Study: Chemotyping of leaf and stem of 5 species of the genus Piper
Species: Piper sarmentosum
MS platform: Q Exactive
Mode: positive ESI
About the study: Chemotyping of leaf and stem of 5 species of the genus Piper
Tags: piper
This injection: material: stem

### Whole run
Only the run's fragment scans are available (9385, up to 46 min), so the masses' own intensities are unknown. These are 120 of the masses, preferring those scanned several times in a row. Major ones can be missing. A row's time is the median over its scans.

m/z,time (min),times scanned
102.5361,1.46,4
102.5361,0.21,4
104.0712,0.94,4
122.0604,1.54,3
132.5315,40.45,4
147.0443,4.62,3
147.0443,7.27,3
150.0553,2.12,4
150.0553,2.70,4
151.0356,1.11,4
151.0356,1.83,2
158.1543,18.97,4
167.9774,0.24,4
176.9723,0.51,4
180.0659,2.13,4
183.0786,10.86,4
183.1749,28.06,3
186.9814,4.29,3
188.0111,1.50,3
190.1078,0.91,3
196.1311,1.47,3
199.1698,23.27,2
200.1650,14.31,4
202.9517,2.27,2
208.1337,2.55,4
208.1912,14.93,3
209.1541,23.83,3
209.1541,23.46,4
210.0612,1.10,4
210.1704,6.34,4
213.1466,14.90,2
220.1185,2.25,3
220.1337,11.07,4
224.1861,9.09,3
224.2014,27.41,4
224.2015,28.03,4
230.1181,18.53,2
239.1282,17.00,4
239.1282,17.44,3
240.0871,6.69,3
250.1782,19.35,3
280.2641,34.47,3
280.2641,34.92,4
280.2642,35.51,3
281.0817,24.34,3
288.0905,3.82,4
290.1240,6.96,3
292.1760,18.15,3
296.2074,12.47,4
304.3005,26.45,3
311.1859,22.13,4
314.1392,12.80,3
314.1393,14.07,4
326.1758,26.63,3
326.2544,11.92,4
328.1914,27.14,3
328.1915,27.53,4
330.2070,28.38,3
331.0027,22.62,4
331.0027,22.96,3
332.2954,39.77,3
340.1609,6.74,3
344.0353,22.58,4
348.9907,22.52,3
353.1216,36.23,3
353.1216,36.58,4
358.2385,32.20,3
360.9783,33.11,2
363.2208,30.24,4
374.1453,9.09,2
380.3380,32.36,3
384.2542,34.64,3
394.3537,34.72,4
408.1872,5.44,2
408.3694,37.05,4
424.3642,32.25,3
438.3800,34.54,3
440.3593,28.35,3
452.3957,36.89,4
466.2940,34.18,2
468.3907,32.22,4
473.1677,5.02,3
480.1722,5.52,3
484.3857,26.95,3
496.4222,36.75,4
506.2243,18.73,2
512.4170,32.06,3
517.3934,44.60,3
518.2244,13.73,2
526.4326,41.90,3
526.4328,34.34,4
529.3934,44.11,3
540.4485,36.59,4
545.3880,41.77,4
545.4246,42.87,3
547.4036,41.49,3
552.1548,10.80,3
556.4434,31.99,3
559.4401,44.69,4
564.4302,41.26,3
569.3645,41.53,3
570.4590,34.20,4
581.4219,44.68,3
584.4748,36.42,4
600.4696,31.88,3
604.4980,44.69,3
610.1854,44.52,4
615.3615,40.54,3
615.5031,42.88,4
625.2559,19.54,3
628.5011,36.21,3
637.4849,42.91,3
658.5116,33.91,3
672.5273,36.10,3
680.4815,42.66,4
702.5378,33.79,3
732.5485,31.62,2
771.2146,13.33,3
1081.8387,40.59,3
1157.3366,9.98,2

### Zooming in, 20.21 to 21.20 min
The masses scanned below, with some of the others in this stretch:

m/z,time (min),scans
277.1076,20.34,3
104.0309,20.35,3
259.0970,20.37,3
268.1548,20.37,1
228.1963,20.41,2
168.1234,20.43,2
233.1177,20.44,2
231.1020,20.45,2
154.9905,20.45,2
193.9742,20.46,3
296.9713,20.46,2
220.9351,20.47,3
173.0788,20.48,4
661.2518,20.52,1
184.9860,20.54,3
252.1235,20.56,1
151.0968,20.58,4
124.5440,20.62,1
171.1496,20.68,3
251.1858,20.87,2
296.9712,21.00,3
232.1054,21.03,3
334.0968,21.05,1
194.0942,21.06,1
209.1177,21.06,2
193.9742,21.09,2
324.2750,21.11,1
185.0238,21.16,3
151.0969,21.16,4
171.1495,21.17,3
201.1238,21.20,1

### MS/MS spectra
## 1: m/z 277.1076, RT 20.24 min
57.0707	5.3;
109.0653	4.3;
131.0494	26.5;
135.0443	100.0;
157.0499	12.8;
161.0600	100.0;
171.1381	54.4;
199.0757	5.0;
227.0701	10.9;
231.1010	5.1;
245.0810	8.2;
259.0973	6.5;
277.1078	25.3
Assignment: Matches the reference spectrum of 7,8-dihydromethysticin. Formula C15H16O5, ion [M+H]+, structure COC1=CC(=O)OC(CCc2ccc3c(c2)OCO3)C1.

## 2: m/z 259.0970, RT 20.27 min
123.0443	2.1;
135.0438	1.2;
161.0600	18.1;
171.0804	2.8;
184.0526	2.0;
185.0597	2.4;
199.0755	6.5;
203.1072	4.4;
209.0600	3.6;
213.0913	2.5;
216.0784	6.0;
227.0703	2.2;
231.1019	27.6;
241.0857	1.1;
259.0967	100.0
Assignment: Assigned ions: 231.1019 C14H15O3+, 203.1072 C13H15O2+, 199.0755 C13H11O2+, 161.0600 C10H9O2+. Neutral formula C15H14O4 ([M+H]+); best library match Yangonin, SMILES COc1ccc(C=Cc2cc(OC)cc(=O)o2)cc1.

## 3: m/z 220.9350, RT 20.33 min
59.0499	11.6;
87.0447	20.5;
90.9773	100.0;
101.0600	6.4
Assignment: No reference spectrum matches. No confident formula.

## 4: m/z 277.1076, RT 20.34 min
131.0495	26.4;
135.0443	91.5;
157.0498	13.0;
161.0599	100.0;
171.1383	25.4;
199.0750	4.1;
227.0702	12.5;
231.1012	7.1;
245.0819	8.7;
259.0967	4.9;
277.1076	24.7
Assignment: Characteristic ions: 135.0443 methylenedioxybenzyl or methoxybenzoyl. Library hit: 7,8-dihydromethysticin; C15H16O5; [M+H]+; C1=C(OC)CC(CCc2ccc3c(c2)OCO3)OC1=O.

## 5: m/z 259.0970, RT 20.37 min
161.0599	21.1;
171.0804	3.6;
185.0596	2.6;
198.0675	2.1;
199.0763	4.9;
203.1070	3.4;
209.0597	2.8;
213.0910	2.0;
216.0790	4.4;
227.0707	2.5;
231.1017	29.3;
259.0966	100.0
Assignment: Neutral formula C15H14O4 ([M+H]+); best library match Yangonin, SMILES COc1ccc(C=Cc2cc(OC)cc(=O)o2)cc1.

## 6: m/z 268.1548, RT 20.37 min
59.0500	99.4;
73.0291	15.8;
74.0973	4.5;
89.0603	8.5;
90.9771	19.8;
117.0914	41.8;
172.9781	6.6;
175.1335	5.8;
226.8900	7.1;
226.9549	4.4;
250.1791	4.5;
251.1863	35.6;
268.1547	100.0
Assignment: Ion formula probably C14H22NO4+. Another ion of the same compound would help confirm this. (p = 0.74)

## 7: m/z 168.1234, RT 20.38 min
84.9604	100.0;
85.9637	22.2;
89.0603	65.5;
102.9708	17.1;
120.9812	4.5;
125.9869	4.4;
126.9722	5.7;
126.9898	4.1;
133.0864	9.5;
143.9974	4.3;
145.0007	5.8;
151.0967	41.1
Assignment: Assigned product ions: 151.0967 C6H15O4+, 133.0864 C6H13O3+, 89.0603 C4H9O2+. Likely formula C6H14O4 ([M+NH4]+, ion C6H18NO4+). Much of the strong signal is not assigned to this ion.

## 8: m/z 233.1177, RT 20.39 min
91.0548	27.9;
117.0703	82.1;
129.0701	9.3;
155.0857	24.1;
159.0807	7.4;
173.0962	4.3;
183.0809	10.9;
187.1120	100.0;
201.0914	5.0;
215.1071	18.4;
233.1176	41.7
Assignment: The precursor loses CH2O2 (formic acid (or H2O + CO)) to 187.1120. Diagnostic: 91.0548 benzyl/tropylium. Putatively Dihydrokavain (C14H16O3, [M+H]+): COC1=CC(=O)OC(CCc2ccccc2)C1

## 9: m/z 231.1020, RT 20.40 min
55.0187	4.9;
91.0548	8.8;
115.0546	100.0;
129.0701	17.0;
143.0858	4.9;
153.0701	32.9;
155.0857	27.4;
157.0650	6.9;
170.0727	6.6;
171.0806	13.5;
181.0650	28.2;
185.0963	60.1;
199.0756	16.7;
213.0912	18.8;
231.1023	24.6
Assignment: Level 2: Kawain | C14H14O3 | [M+H]+ | COC1=CC(=O)OC(C=Cc2ccccc2)C1

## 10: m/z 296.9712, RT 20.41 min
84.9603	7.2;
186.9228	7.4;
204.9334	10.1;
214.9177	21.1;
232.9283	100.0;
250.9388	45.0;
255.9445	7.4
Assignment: Likely inorganic or metal-containing ion. (p = 0.80)

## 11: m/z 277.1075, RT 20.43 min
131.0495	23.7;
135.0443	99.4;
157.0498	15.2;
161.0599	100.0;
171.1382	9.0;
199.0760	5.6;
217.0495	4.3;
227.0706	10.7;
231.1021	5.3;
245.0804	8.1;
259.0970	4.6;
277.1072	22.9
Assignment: [M+H]+ of 7,8-dihydromethysticin (C15H16O5); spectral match. COC1=CC(=O)OC(CCc2ccc3c(c2)OCO3)C1

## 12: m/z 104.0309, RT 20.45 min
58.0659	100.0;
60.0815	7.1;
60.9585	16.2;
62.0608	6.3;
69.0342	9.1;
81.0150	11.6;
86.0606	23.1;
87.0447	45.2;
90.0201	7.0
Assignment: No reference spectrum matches. No confident formula.

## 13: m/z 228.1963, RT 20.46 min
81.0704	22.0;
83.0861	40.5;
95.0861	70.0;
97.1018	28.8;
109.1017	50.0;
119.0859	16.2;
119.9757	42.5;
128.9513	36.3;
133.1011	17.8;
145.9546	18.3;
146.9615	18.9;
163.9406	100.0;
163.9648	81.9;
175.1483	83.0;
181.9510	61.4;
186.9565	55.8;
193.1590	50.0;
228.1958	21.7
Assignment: Ion formula C13H26NO2+; adduct and structure open. This scan alone may not settle the call.

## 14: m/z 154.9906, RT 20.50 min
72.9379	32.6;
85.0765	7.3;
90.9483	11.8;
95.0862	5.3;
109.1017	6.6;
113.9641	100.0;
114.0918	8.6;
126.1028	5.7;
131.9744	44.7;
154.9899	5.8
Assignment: Likely inorganic or metal-containing ion. (p = 0.80)

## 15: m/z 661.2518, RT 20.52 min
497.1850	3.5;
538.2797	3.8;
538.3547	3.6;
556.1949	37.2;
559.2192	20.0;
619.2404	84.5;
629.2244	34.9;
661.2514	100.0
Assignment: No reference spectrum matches. Formula candidates: C34H37N4O10+, score 0.09. Precursor loses CH4O to 629.2244, C2H2O to 619.2404.

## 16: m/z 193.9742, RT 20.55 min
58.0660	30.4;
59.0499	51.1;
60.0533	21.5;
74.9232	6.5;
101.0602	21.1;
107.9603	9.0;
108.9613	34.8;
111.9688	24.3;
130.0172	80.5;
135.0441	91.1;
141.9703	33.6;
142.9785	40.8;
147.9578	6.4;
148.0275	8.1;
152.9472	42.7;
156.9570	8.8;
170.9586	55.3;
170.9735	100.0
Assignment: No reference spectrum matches. No confident formula.

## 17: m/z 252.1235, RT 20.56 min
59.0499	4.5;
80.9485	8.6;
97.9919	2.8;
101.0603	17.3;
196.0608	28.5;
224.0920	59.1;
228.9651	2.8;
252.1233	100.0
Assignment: Tentatively CCOC(=O)c1cc(C(=O)OCC)c(C)nc1C (C13H17NO4, [M+H]+). (p = 0.67).
Structure candidates for C13H17NO4 [M+H]+, most likely first:
CCOC(=O)c1cc(C(=O)OCC)c(C)nc1C: 0.67
none of these: 0.33

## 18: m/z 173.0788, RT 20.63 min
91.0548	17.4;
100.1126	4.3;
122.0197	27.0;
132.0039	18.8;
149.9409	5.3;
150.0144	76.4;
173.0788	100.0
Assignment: Ion formula C6H14NaO4+; adduct and structure open. Another ion of the same compound would help confirm this. Much of the strong signal is not assigned to this ion.

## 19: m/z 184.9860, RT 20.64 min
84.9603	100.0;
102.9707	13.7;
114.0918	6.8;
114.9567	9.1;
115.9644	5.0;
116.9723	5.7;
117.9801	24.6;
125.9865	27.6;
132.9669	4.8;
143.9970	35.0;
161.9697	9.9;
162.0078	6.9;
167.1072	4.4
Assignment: Likely inorganic or metal-containing ion. (p = 0.80)

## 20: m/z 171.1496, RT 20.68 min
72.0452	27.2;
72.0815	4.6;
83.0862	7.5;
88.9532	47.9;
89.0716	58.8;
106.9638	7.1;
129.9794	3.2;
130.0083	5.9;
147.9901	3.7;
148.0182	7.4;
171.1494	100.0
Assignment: Tentatively 3-Cyclohexyl-1,1-dimethylurea, CN(C)C(=O)NC1CCCCC1 (C9H18N2O, [M+H]+). (p = 0.52).
Structure candidates for C9H18N2O [M+H]+, most likely first:
3-Cyclohexyl-1,1-dimethylurea, CN(C)C(=O)NC1CCCCC1: 0.52
none of these: 0.48

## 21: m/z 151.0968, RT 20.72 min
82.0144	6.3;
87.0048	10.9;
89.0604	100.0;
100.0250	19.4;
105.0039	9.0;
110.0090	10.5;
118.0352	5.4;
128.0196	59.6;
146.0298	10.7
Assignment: Likely Triethylene glycol, OCCOCCOCCO (C6H14O4, [M+H]+). Much of the strong signal is not assigned to this ion.

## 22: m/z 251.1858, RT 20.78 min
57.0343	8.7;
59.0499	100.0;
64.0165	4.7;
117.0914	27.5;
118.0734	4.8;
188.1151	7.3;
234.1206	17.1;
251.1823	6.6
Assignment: Tentatively Tetrapropylene glycol, CC(O)COC(C)COC(C)COC(C)CO or a related isomer (C12H26O5, [M+H]+). (p = 0.51).
Structure candidates for C12H26O5 [M+H]+, most likely first:
Tetrapropylene glycol, CC(O)COC(C)COC(C)COC(C)CO: 0.33
CC(O)COCC(C)OC(C)COCC(C)O: 0.07
1-[2-[2-(2-hydroxypropoxy)propoxy]propoxy]propan-2-ol, CC(O)COCC(C)OCC(C)OCC(C)O: 0.06
3-[3-[3-(3-hydroxypropoxy)propoxy]propoxy]propan-1-ol, OCCCOCCCOCCCOCCCO: 0.04
none of these: 0.50

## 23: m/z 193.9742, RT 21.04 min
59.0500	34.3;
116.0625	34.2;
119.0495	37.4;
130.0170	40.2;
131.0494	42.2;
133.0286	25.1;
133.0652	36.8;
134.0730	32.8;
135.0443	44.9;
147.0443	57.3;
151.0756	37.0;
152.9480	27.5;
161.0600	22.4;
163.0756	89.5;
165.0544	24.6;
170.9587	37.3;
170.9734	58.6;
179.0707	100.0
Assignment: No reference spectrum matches. No confident formula.

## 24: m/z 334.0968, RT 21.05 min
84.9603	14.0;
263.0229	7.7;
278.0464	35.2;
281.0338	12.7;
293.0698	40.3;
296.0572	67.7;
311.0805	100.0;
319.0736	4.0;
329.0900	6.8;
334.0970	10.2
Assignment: Likely metal adduct ion. (p = 0.63)

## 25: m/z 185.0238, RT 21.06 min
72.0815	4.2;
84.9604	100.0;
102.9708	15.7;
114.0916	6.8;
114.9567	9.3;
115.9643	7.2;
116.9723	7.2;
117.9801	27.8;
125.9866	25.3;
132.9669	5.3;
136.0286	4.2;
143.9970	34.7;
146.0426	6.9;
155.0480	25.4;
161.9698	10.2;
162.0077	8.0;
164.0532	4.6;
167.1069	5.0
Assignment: Likely inorganic or metal-containing ion. (p = 0.80)

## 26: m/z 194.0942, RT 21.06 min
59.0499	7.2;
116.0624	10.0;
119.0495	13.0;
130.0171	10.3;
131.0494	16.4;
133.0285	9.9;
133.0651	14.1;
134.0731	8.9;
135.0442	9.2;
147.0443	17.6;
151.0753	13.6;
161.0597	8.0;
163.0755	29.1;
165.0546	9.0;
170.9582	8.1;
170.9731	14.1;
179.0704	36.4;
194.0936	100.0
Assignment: Likely calcium adduct ion: CaC5H18N2O3+. (p = 0.54)

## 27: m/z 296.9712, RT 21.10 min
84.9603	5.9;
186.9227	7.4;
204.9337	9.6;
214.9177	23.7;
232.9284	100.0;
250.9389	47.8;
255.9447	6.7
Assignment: Likely inorganic or metal-containing ion. (p = 0.80)

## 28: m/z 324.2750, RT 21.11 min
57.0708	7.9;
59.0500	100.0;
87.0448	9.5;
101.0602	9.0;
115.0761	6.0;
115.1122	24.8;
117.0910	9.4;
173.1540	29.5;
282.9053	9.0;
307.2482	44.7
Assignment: Fragments: 307.2482 C16H35O5+, 173.1540 C10H21O2+, 59.0500 C3H7O+. Likely formula C16H34O5 ([M+NH4]+, ion C16H38NO5+). (p = 0.97) Likely class: Organooxygen compounds.

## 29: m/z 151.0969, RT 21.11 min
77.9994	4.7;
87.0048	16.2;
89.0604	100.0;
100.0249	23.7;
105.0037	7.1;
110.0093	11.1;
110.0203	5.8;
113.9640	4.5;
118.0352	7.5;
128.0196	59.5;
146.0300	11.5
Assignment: Likely Triethylene glycol, OCCOCCOCCO (C6H14O4, [M+H]+). Much of the strong signal is not assigned to this ion.

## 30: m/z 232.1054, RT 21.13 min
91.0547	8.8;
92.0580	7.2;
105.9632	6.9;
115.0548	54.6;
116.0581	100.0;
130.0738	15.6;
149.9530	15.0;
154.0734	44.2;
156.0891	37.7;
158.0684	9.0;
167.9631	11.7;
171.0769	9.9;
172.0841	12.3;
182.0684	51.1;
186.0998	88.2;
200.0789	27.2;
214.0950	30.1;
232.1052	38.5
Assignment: Ion formula C14H15O3+; adduct and structure open. The selected precursor is its M+1 isotope peak.

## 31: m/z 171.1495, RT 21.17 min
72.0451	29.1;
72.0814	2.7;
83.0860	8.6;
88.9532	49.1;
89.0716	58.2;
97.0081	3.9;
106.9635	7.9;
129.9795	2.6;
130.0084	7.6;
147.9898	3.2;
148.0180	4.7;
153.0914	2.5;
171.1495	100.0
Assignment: Tentatively 3-Cyclohexyl-1,1-dimethylurea, CN(C)C(=O)NC1CCCCC1 (C9H18N2O, [M+H]+). (p = 0.52).
Structure candidates for C9H18N2O [M+H]+, most likely first:
3-Cyclohexyl-1,1-dimethylurea, CN(C)C(=O)NC1CCCCC1: 0.52
none of these: 0.48

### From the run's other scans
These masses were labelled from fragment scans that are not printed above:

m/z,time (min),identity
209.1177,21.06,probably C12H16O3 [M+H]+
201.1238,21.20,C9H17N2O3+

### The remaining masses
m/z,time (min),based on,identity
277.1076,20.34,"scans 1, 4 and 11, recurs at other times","putatively 7,8-dihydromethysticin, C15H16O5 [M+H]+ (perhaps background, or a peak's tail)"
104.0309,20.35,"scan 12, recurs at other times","unassigned (perhaps background, or a peak's tail)"
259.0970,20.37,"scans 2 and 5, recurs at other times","putatively Yangonin, C15H14O4 [M+H]+ (perhaps background, or a peak's tail)"
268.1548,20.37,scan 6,tentatively C14H22NO4+
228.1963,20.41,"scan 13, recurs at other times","probably C13H26NO2+ (perhaps background, or a peak's tail)"
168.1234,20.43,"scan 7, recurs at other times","probably C6H14O4 [M+NH4]+ (the spectrum may be mixed) (perhaps background, or a peak's tail)"
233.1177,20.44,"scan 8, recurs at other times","putatively Dihydrokavain, C14H16O3 [M+H]+ (perhaps background, or a peak's tail)"
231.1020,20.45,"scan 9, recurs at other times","putatively Kawain, C14H14O3 [M+H]+ (perhaps background, or a peak's tail)"
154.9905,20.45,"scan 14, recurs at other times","probably an inorganic or metal-containing ion (perhaps background, or a peak's tail)"
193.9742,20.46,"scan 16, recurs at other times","unassigned (perhaps background, or a peak's tail)"
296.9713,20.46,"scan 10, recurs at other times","probably an inorganic or metal-containing ion (perhaps background, or a peak's tail)"
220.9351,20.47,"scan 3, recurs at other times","unassigned (perhaps background, or a peak's tail)"
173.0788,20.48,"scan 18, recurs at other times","probably C6H14NaO4+ (the spectrum may be mixed) (perhaps background, or a peak's tail)"
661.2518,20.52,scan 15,unassigned
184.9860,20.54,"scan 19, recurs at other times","probably an inorganic or metal-containing ion (perhaps background, or a peak's tail)"
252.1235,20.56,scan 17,"tentatively CCOC(=O)c1cc(C(=O)OCC)c(C)nc1C, C13H17NO4 [M+H]+"
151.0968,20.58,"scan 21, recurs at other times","likely Triethylene glycol, C6H14O4 [M+H]+ (the spectrum may be mixed), usually a lab contaminant (perhaps background, or a peak's tail)"
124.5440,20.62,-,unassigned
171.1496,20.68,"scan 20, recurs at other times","tentatively 3-Cyclohexyl-1,1-dimethylurea, C9H18N2O [M+H]+ (perhaps background, or a peak's tail)"
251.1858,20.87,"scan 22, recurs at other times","tentatively Tetrapropylene glycol or an isomer, C12H26O5 [M+H]+, usually a lab contaminant (perhaps background, or a peak's tail)"
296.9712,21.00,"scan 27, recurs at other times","probably an inorganic or metal-containing ion (perhaps background, or a peak's tail)"
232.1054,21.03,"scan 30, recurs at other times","perhaps an isotope peak of C14H15O3+ (perhaps background, or a peak's tail)"
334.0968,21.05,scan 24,probably a metal adduct ion
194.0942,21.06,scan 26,probably a calcium adduct ion
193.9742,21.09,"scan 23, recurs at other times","unassigned (perhaps background, or a peak's tail)"
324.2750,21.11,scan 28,probably C16H34O5 [M+NH4]+
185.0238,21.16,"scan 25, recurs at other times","probably an inorganic or metal-containing ion (perhaps background, or a peak's tail)"
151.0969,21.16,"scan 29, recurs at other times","likely Triethylene glycol, C6H14O4 [M+H]+ (the spectrum may be mixed), usually a lab contaminant (perhaps background, or a peak's tail)"
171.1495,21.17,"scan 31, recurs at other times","tentatively 3-Cyclohexyl-1,1-dimethylurea, C9H18N2O [M+H]+ (perhaps background, or a peak's tail)"